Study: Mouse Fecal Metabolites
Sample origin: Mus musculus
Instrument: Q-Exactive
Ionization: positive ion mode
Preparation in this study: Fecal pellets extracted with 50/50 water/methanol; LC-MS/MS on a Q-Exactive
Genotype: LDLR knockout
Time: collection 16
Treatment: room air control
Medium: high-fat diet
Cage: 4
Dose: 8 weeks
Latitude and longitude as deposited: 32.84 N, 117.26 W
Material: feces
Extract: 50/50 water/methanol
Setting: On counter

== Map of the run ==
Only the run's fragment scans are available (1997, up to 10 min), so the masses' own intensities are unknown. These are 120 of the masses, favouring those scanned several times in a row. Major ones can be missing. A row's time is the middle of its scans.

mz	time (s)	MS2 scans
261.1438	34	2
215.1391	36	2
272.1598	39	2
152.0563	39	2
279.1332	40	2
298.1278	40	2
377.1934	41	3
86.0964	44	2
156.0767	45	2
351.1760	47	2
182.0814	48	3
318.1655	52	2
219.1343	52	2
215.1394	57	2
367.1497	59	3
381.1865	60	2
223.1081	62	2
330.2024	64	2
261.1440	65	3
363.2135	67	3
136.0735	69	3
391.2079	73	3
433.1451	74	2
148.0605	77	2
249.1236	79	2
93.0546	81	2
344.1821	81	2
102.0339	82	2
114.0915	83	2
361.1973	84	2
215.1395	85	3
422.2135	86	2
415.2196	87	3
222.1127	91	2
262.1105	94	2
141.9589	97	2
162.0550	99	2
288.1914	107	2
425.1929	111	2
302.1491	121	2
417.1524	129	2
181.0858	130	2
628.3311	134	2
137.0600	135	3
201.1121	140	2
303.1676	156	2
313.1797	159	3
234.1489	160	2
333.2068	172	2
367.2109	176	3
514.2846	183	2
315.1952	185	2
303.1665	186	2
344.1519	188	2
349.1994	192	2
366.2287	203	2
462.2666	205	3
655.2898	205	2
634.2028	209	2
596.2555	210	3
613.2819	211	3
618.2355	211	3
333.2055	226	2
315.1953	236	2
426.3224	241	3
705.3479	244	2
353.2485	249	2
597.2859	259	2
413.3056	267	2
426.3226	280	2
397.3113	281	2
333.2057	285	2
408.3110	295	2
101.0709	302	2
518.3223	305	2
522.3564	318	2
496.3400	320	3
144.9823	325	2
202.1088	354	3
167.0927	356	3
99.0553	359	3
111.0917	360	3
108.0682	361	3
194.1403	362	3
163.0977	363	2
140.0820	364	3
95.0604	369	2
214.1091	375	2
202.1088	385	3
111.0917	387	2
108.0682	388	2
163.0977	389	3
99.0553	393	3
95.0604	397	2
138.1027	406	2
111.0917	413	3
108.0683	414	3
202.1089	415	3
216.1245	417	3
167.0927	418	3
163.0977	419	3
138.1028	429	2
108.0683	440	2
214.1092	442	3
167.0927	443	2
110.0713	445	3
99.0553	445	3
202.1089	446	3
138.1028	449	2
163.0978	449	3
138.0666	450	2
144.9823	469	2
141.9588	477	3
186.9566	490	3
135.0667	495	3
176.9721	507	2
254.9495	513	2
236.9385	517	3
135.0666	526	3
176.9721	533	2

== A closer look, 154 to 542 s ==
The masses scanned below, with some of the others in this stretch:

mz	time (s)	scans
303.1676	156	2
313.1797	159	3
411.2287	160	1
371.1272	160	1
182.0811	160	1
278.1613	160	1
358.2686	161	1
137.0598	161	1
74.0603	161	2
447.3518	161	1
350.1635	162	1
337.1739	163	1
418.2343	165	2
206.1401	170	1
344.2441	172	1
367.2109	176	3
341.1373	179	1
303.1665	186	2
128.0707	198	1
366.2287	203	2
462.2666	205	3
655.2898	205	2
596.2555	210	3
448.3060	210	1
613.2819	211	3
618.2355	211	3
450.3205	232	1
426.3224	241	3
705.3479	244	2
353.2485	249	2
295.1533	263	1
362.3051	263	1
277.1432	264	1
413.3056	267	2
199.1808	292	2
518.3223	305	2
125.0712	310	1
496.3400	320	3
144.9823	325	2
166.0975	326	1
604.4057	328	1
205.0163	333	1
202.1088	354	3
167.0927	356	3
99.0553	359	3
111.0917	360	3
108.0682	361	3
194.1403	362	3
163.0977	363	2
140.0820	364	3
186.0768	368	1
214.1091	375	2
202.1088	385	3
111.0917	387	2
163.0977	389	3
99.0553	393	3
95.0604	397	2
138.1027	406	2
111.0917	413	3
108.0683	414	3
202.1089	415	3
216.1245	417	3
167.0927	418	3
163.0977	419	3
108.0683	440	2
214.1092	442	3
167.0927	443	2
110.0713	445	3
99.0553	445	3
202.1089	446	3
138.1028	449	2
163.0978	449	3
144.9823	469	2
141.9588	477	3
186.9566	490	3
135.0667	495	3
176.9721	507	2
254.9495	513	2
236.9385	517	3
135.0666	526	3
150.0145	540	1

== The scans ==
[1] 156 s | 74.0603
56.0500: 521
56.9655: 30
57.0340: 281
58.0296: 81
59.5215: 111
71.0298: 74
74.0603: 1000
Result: Likely formula C3H7NO ([M+H]+, ion C3H8NO+).
Peak assignments:
- 56.0500 C3H6N+ (H2O lost)
- 57.0340 C3H5O+ (NH3 lost)
- 58.0296 C2H4NO+ (CH4 lost)
- 74.0603 C3H8NO+ (precursor)
Chance of each structure for C3H7NO [M+H]+:
- Aminoacetone, CC(=O)CN 42%
- Acetone oxime, CC(C)=NO 6%
- N-Methylacetamide, CNC(C)=O 3%
- 3-Aminopropanal, NCCC=O 3%
- not listed 46%

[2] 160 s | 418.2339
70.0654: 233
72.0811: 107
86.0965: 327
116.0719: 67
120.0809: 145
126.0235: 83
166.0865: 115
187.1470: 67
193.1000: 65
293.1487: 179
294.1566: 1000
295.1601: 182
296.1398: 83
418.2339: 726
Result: By mass alone: 120.0809 C8H10N+, 86.0965 C5H12N+, 72.0811 C4H10N+, 70.0654 C4H8N+. Commonly read as 86.0965 (leucine or isoleucine immonium), 70.0654 (proline immonium), though other structures fit.

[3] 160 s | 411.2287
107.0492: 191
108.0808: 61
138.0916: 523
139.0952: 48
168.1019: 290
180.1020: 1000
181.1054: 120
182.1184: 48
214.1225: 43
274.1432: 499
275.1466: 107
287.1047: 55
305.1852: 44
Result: Likely formula C24H30N2O4 ([M+H]+, ion C24H31N2O4+).
Peak assignments:
- 107.0492 C7H7O+
- 108.0808 C7H10N+
- 138.0916 C8H12NO+
- 168.1019 C9H14NO2+
- 180.1020 C10H14NO2+
- 182.1184 C10H16NO2+
- 214.1225 C14H16NO+ (C10H15NO3 lost)
- 274.1432 C16H20NO3+ (C8H11NO lost)
- 305.1852 C17H25N2O3+ (C7H6O lost)

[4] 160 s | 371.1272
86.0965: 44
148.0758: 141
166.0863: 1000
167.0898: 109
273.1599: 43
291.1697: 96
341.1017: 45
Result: Ranked ion formulas (unconfirmed): C16H23N2O6S+ 0.28.

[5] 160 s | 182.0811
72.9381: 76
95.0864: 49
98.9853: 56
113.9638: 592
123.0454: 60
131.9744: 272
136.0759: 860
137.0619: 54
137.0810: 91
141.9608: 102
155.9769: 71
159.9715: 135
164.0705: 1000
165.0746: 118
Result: Likely formula C9H11NO3 ([M+H]+, ion C9H12NO3+).
Peak assignments:
- 95.0864 C7H11+ (C2HNO3 lost)
- 136.0759 C8H10NO+ (CH2O2 lost)
- 164.0705 C9H10NO2+ (H2O lost)

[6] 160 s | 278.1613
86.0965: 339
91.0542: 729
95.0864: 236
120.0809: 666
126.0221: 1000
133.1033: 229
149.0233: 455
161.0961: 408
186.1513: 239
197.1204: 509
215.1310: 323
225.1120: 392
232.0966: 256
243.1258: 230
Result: The ion is C12H24NO6+. A better scan would help confirm this.
Peak assignments:
- 91.0542 C7H7+
- 95.0864 C7H11+ (C5H13NO6 lost)
- 149.0233 C8H5O3+
- 161.0961 C11H13O+
- 225.1120 C12H17O4+ (2 H2O + NH3 lost)

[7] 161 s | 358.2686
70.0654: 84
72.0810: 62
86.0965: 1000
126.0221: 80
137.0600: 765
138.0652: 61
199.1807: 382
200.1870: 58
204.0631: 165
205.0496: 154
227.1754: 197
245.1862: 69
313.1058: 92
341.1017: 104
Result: Likely formula C18H35N3O4 ([M+H]+, ion C18H36N3O4+).
Peak assignments:
- 70.0654 C4H8N+
- 72.0810 C4H10N+
- 86.0965 C5H12N+
- 137.0600 C8H9O2+
- 199.1807 C11H23N2O+ (C7H13NO3 lost)
- 227.1754 C12H23N2O2+ (C6H13NO2 lost)
- 245.1862 C12H25N2O3+ (C6H11NO lost)
Chance of each structure for C18H35N3O4 [M+H]+:
- Leu-leu-leu, CC(C)CC(N)C(=O)NC(CC(C)C)C(=O)NC(CC(C)C)C(=O)O 12%
- Leu-Leu-Ile, CCC(C)C(NC(=O)C(CC(C)C)NC(=O)C(N)CC(C)C)C(=O)O 5%
- Ile-Ile-Ile, CCC(C)C(N)C(=O)NC(C(=O)NC(C(=O)O)C(C)CC)C(C)CC 4%
- Leu-Ile-Leu, CCC(C)C(NC(=O)C(N)CC(C)C)C(=O)NC(CC(C)C)C(=O)O 4%
- Ile-Ile-Leu, CCC(C)C(N)C(=O)NC(C(=O)NC(CC(C)C)C(=O)O)C(C)CC 3%
- not listed 72%

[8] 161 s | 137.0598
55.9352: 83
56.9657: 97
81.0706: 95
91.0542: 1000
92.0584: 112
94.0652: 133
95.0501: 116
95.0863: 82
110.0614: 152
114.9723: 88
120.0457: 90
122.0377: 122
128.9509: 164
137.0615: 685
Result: Losses from the precursor: C2H2O to 95.0501, CH2O2 to 91.0542. Ranked ion formulas (unconfirmed): C8H9O2+ 0.72. The first would be C8H8O2 as [M+H]+. Assuming C8H9O2+: fragment formulas: 95.0501 C6H7O+, 91.0542 C7H7+, 81.0706 C6H9+. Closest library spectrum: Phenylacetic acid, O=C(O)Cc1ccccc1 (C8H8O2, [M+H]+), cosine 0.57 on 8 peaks; too weak to name it.

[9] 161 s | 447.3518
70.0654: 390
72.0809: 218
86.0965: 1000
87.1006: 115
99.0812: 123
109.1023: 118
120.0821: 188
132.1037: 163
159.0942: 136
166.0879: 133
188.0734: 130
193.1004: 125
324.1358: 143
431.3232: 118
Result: By mass alone: 99.0812 C6H11O+, 86.0965 C5H12N+, 72.0809 C4H10N+, 70.0654 C4H8N+. Commonly read as 86.0965 (leucine or isoleucine immonium), 70.0654 (proline immonium), though other structures fit.

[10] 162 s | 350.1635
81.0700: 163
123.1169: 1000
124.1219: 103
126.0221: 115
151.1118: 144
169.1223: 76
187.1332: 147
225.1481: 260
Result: By mass alone: 123.1169 C9H15+, 81.0700 C6H9+. Ranked ion formulas (unconfirmed): C15H28NO6S+ 0.29.

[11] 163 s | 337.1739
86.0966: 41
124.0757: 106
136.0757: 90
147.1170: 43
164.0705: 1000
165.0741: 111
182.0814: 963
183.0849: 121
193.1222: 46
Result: Ion formula probably C17H25N2O5+. A better scan would help confirm this.
Peak assignments:
- 86.0966 C5H12N+
- 124.0757 C7H10NO+
- 136.0757 C8H10NO+
- 147.1170 C11H15+ (C6H10N2O5 lost)
- 164.0705 C9H10NO2+ (C8H15NO3 lost)
- 182.0814 C9H12NO3+ (C8H13NO2 lost)
- 193.1222 C12H17O2+ (C5H8N2O3 lost)

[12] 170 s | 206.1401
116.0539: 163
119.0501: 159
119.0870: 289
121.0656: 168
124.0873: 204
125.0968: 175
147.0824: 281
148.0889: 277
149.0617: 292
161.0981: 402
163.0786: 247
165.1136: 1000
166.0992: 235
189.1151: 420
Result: Ion formula probably C10H16N5+. Much of the strong signal is not assigned to this ion.

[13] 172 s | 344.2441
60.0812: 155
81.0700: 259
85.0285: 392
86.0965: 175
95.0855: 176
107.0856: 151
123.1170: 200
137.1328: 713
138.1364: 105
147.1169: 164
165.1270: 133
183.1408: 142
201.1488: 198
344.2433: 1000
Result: Fragments are those of a acylcarnitine. Mass fits CAR 11:1;O, C18H33NO5, as [M+H]+. Only the carbons, unsaturation and extra oxygens of the chain are known.
Peak assignments:
- 60.0812 C3H10N+
- 81.0700 C6H9+
- 85.0285 C4H5O2+
- 86.0965 C5H12N+
- 95.0855 C7H11+
- 107.0856 C8H11+
- 123.1170 C9H15+
- 137.1328 C10H17+
- 147.1169 C11H15+
- 165.1270 C11H17O+ (C7H17NO4 lost)
- 201.1488 C11H21O3+ (C7H13NO2 lost)
- 344.2433 C18H34NO5+ (precursor)

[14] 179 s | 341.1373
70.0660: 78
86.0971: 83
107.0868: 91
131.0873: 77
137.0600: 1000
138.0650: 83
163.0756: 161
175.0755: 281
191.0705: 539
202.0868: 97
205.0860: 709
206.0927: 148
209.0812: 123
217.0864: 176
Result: The ion is C20H21O5+.
Peak assignments:
- 137.0600 C8H9O2+
- 163.0756 C10H11O2+ (C10H10O3 lost)
- 175.0755 C11H11O2+ (C9H10O3 lost)
- 191.0705 C11H11O3+ (C9H10O2 lost)
- 205.0860 C12H13O3+ (C8H8O2 lost)
- 209.0812 C11H13O4+ (C9H8O lost)
- 217.0864 C13H13O3+ (C7H8O2 lost)

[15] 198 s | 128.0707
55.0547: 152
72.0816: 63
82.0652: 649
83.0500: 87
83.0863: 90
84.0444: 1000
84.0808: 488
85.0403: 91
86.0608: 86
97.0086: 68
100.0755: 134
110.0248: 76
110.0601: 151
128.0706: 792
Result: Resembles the [M+H-H2O]+ spectrum of 5-aminopentanoate (NCCCCC(=O)O, m/z 100.0757); the precursor differs by +CO. That gives C6H10NO2+. The scaffold is a hypothesis.
Peak assignments:
- 55.0547 C4H7+ (C2H3NO2 lost)
- 72.0816 C4H10N+ (C2O2 lost)
- 82.0652 C5H8N+ (CH2O2 lost)
- 83.0500 C5H7O+ (CH3NO lost)
- 84.0444 C4H6NO+ (C2H4O lost)
- 86.0608 C4H8NO+ (C2H2O lost)
- 100.0755 C5H10NO+ (CO lost)
- 110.0601 C6H8NO+ (H2O lost)
- 128.0706 C6H10NO2+ (precursor)

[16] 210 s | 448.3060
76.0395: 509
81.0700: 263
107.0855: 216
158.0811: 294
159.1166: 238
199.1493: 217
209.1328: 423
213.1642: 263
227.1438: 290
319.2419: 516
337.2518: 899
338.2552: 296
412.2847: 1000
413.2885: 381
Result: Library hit: glycocholic acid; C26H43NO6; [M+H-H2O]+; CC(CCC(=O)NCC(=O)O)C1CCC2C3C(O)CC4CC(O)CCC4(C)C3CC(O)C12C. Compound class: Lipids and lipid-like molecules / Steroids and steroid derivatives.
Peak assignments:
- 76.0395 C2H6NO2+
- 81.0700 C6H9+
- 107.0855 C8H11+
- 158.0811 C7H12NO3+ (*C(C)CCC(=O)NCC(=O)O)
- 159.1166 C12H15+
- 199.1493 C15H19+
- 209.1328 C16H17+
- 213.1642 C16H21+
- 227.1438 C16H19O+
- 319.2419 C24H31+
- 337.2518 C24H33O+
- 412.2847 C26H38NO3+ (2 H2O lost)

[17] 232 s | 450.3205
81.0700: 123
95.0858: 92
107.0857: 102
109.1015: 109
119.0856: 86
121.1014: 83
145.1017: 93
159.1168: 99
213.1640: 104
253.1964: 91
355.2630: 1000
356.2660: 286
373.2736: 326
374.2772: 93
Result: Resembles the [M+H]+ spectrum of a known compound (CC(CCC(=O)O)C1CCC2C3C(O)CC4CC(NCC(=O)O)CCC4(C)C3CC(O)C12C, m/z 466.3163); the precursor differs by -O. Likely C26H43NO5, observed as [M+H]+. The formula is firmer than the structure.
Peak assignments:
- 81.0700 C6H9+
- 95.0858 C7H11+
- 107.0857 C8H11+
- 109.1015 C8H13+
- 119.0856 C9H11+
- 121.1014 C9H13+
- 145.1017 C11H13+
- 159.1168 C12H15+
- 213.1640 C16H21+
- 355.2630 C24H35O2+
- 373.2736 C24H37O3+ (C2H7NO2 lost)

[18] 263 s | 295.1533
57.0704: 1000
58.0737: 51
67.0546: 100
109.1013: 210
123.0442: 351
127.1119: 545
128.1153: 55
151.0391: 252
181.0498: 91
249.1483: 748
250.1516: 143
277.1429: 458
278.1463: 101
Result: Likely formula C16H22O5 ([M+H]+, ion C16H23O5+). Likely class: Organooxygen compounds.
Peak assignments:
- 57.0704 C4H9+
- 67.0546 C5H7+
- 109.1013 C8H13+ (C8H10O5 lost)
- 123.0442 C7H7O2+ (C9H16O3 lost)
- 127.1119 C8H15O+ (C8H8O4 lost)
- 151.0391 C8H7O3+ (C8H16O2 lost)
- 181.0498 C9H9O4+ (C7H14O lost)
- 249.1483 C15H21O3+ (CH2O2 lost)
- 277.1429 C16H21O4+ (H2O lost)

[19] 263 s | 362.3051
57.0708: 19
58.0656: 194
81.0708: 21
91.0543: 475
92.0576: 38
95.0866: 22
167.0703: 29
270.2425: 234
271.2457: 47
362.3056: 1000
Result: The ion is C23H40NO2+. Likely class: Benzene and substituted derivatives.
Peak assignments:
- 57.0708 C4H9+
- 58.0656 C3H8N+
- 81.0708 C6H9+
- 91.0543 C7H7+
- 95.0866 C7H11+
- 270.2425 C16H32NO2+ (C7H8 lost)
- 362.3056 C23H40NO2+ (precursor)

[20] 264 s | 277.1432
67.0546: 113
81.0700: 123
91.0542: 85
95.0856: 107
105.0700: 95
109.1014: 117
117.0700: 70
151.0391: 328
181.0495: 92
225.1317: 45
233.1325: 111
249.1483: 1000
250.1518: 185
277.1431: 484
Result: Elutes with scan 18, and the two masses fit one molecule, C16H22O5, as [M+H]+ there and [M+H-H2O]+ here. That would make the ion C16H21O4+.
Peak assignments:
- 67.0546 C5H7+
- 81.0700 C6H9+ (C10H12O4 lost)
- 91.0542 C7H7+ (C9H14O4 lost)
- 95.0856 C7H11+ (C9H10O4 lost)
- 105.0700 C8H9+ (C8H12O4 lost)
- 109.1014 C8H13+ (C8H8O4 lost)
- 117.0700 C9H9+ (C7H12O4 lost)
- 151.0391 C8H7O3+ (C8H14O lost)
- 181.0495 C9H9O4+ (C7H12 lost)
- 249.1483 C15H21O3+ (CO lost)
- 277.1431 C16H21O4+ (precursor)

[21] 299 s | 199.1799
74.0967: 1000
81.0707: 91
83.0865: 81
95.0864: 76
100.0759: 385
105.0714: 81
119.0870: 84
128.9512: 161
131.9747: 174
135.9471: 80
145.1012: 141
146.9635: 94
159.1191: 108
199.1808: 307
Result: Likely formula C11H22N2O ([M+H]+, ion C11H23N2O+). Likely class: Organic carbonic acids and derivatives.
Peak assignments:
- 74.0967 C4H12N+ (C7H11NO lost)
- 81.0707 C6H9+ (C5H14N2O lost)
- 83.0865 C6H11+ (C5H12N2O lost)
- 95.0864 C7H11+ (C4H12N2O lost)
- 100.0759 C5H10NO+ (C6H13N lost)
- 199.1808 C11H23N2O+ (precursor)
Chance of each structure for C11H22N2O [M+H]+:
- 3-cyclohexyl-1,1-diethylurea, CCN(CC)C(=O)NC1CCCCC1 15%
- 3-(cyclopentylmethyl)-1,1-diethylurea, CCN(CC)C(=O)NCC1CCCC1 3%
- not listed 82%

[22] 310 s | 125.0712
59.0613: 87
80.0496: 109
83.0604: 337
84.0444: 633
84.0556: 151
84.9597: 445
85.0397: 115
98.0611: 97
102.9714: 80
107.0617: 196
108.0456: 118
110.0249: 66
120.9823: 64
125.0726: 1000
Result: Ion formula probably C6H9N2O+. The call may need more than this one scan.
Peak assignments:
- 59.0613 C2H7N2+ (C4H2O lost)
- 80.0496 C5H6N+ (CH3NO lost)
- 83.0604 C4H7N2+ (C2H2O lost)
- 84.0444 C4H6NO+ (C2H3N lost)
- 85.0397 C3H5N2O+ (C3H4 lost)
- 98.0611 C5H8NO+ (HCN lost)

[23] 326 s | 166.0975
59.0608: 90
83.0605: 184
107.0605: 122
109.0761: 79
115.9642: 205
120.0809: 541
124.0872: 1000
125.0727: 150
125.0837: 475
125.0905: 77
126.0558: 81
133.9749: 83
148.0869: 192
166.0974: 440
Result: Likely formula C8H11N3O ([M+H]+, ion C8H12N3O+).
Peak assignments:
- 59.0608 C2H7N2+ (C6H5NO lost)
- 83.0605 C4H7N2+ (C4H5NO lost)
- 107.0605 C6H7N2+ (C2H5NO lost)
- 109.0761 C6H9N2+ (C2H3NO lost)
- 124.0872 C6H10N3+ (C2H2O lost)
- 148.0869 C8H10N3+ (H2O lost)
- 166.0974 C8H12N3O+ (precursor)
Chance of each structure for C8H11N3O [M+H]+:
- N-(2,5-dimethylpyrimidin-4-yl)acetamide, CC(=O)Nc1nc(C)ncc1C (in silico) 9%
- CC(=O)Nc1cnc(C)nc1C (in silico) 4%
- CC(=O)Nc1nc(C)cnc1C (in silico) 4%
- not listed 83%

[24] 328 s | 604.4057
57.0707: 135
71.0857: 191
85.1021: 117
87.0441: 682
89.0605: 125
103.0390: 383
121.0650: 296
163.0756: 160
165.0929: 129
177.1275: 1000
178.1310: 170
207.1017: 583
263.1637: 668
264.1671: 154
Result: Likely formula C31H54O10 ([M+NH4]+, ion C31H58NO10+).
Peak assignments:
- 57.0707 C4H9+
- 71.0857 C5H11+
- 85.1021 C6H13+
- 87.0441 C4H7O2+
- 89.0605 C4H9O2+
- 103.0390 C4H7O3+
- 121.0650 C8H9O+
- 163.0756 C10H11O2+
- 177.1275 C12H17O+
- 207.1017 C12H15O3+
- 263.1637 C16H23O3+

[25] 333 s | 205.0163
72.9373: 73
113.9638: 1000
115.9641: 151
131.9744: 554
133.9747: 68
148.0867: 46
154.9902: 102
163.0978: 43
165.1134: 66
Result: Probably not a sample metabolite as such: iron adduct ion, FeC7H9N4+.

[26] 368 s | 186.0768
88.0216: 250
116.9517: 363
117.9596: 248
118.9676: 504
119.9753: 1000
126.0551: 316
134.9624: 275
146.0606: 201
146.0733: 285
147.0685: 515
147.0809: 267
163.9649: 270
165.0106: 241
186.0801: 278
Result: Ion formula probably C8H12NO4+. The call may need more than this one scan. Much of the strong signal is not assigned to this ion.

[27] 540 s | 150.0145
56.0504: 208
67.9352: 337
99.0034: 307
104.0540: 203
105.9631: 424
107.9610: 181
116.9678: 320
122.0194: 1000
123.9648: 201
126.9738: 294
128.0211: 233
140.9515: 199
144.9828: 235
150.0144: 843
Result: Likely inorganic or metal-containing ion. A better scan would help confirm this.

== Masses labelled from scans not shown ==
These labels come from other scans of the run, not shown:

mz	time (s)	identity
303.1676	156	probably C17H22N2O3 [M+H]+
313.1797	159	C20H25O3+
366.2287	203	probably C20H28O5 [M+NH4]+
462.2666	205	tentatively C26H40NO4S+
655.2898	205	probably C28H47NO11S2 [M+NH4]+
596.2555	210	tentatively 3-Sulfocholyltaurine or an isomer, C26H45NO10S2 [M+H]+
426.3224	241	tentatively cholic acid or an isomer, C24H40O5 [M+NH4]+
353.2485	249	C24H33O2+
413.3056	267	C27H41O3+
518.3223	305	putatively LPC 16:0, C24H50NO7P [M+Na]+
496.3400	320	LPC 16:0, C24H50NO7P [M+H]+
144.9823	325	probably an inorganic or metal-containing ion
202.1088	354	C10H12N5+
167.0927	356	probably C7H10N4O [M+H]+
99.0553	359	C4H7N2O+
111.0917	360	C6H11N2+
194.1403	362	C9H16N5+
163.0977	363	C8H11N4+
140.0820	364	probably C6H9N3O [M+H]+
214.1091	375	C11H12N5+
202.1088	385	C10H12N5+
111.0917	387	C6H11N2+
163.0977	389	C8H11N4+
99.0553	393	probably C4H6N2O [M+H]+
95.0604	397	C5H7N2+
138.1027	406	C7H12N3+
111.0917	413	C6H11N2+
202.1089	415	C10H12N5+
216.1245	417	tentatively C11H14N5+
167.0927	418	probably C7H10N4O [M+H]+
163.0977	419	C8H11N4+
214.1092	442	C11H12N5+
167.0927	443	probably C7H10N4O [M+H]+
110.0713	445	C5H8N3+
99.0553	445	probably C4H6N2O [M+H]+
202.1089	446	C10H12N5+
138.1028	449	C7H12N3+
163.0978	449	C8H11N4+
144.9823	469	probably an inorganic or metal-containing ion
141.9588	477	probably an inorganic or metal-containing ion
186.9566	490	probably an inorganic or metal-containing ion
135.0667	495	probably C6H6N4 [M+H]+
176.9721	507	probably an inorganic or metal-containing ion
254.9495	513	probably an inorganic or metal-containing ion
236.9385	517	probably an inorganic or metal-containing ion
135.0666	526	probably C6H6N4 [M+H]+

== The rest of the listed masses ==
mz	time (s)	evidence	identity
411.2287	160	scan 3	probably C24H30N2O4 [M+H]+
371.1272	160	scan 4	unknown
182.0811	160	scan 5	probably C9H11NO3 [M+H]+
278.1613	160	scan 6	probably C12H24NO6+
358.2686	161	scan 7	probably C18H35N3O4 [M+H]+
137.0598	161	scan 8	unknown
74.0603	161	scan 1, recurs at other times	probably C3H7NO [M+H]+ (perhaps background, or a peak's tail)
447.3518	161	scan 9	unknown
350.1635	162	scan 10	unknown
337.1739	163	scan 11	tentatively C17H25N2O5+
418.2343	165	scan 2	unknown
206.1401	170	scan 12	tentatively C10H16N5+ (the spectrum may be mixed)
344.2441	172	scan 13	CAR 11:1;O, C18H33NO5 [M+H]+
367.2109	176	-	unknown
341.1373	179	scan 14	C20H21O5+
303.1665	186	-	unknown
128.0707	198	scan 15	C6H10NO2+
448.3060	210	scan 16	putatively glycocholic acid, C26H43NO6 [M+H-H2O]+
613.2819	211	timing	probably [M+NH4]+ of the molecule that gives 596.2555 (tentatively 3-Sulfocholyltaurine or an isomer)
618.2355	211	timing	probably [M+Na]+ of the molecule that gives 596.2555 (tentatively 3-Sulfocholyltaurine or an isomer)
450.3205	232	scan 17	probably C26H43NO5 [M+H]+
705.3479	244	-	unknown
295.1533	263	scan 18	probably C16H22O5 [M+H]+
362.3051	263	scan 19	C23H40NO2+
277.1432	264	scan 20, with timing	probably [M+H-H2O]+ of the molecule that gives 295.1533 (C16H22O5)
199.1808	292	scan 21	probably C11H22N2O [M+H]+
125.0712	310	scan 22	tentatively C6H9N2O+
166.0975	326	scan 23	probably C8H11N3O [M+H]+
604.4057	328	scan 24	probably C31H54O10 [M+NH4]+
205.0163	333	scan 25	probably an iron adduct ion
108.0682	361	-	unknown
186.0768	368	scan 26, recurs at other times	tentatively C8H12NO4+ (the spectrum may be mixed) (perhaps background, or a peak's tail)
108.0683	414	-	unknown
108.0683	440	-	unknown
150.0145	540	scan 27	probably an inorganic or metal-containing ion

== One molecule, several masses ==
- At 210 s, 3 masses probably come from one molecule, tentatively 3-Sulfocholyltaurine or an isomer (C26H45NO10S2): 596.2555 [M+H]+, 618.2355 [M+Na]+ and 613.2819 [M+NH4]+.
- At 263 s, 2 masses probably come from one molecule, C16H22O5: 295.1533 [M+H]+ and 277.1432 [M+H-H2O]+.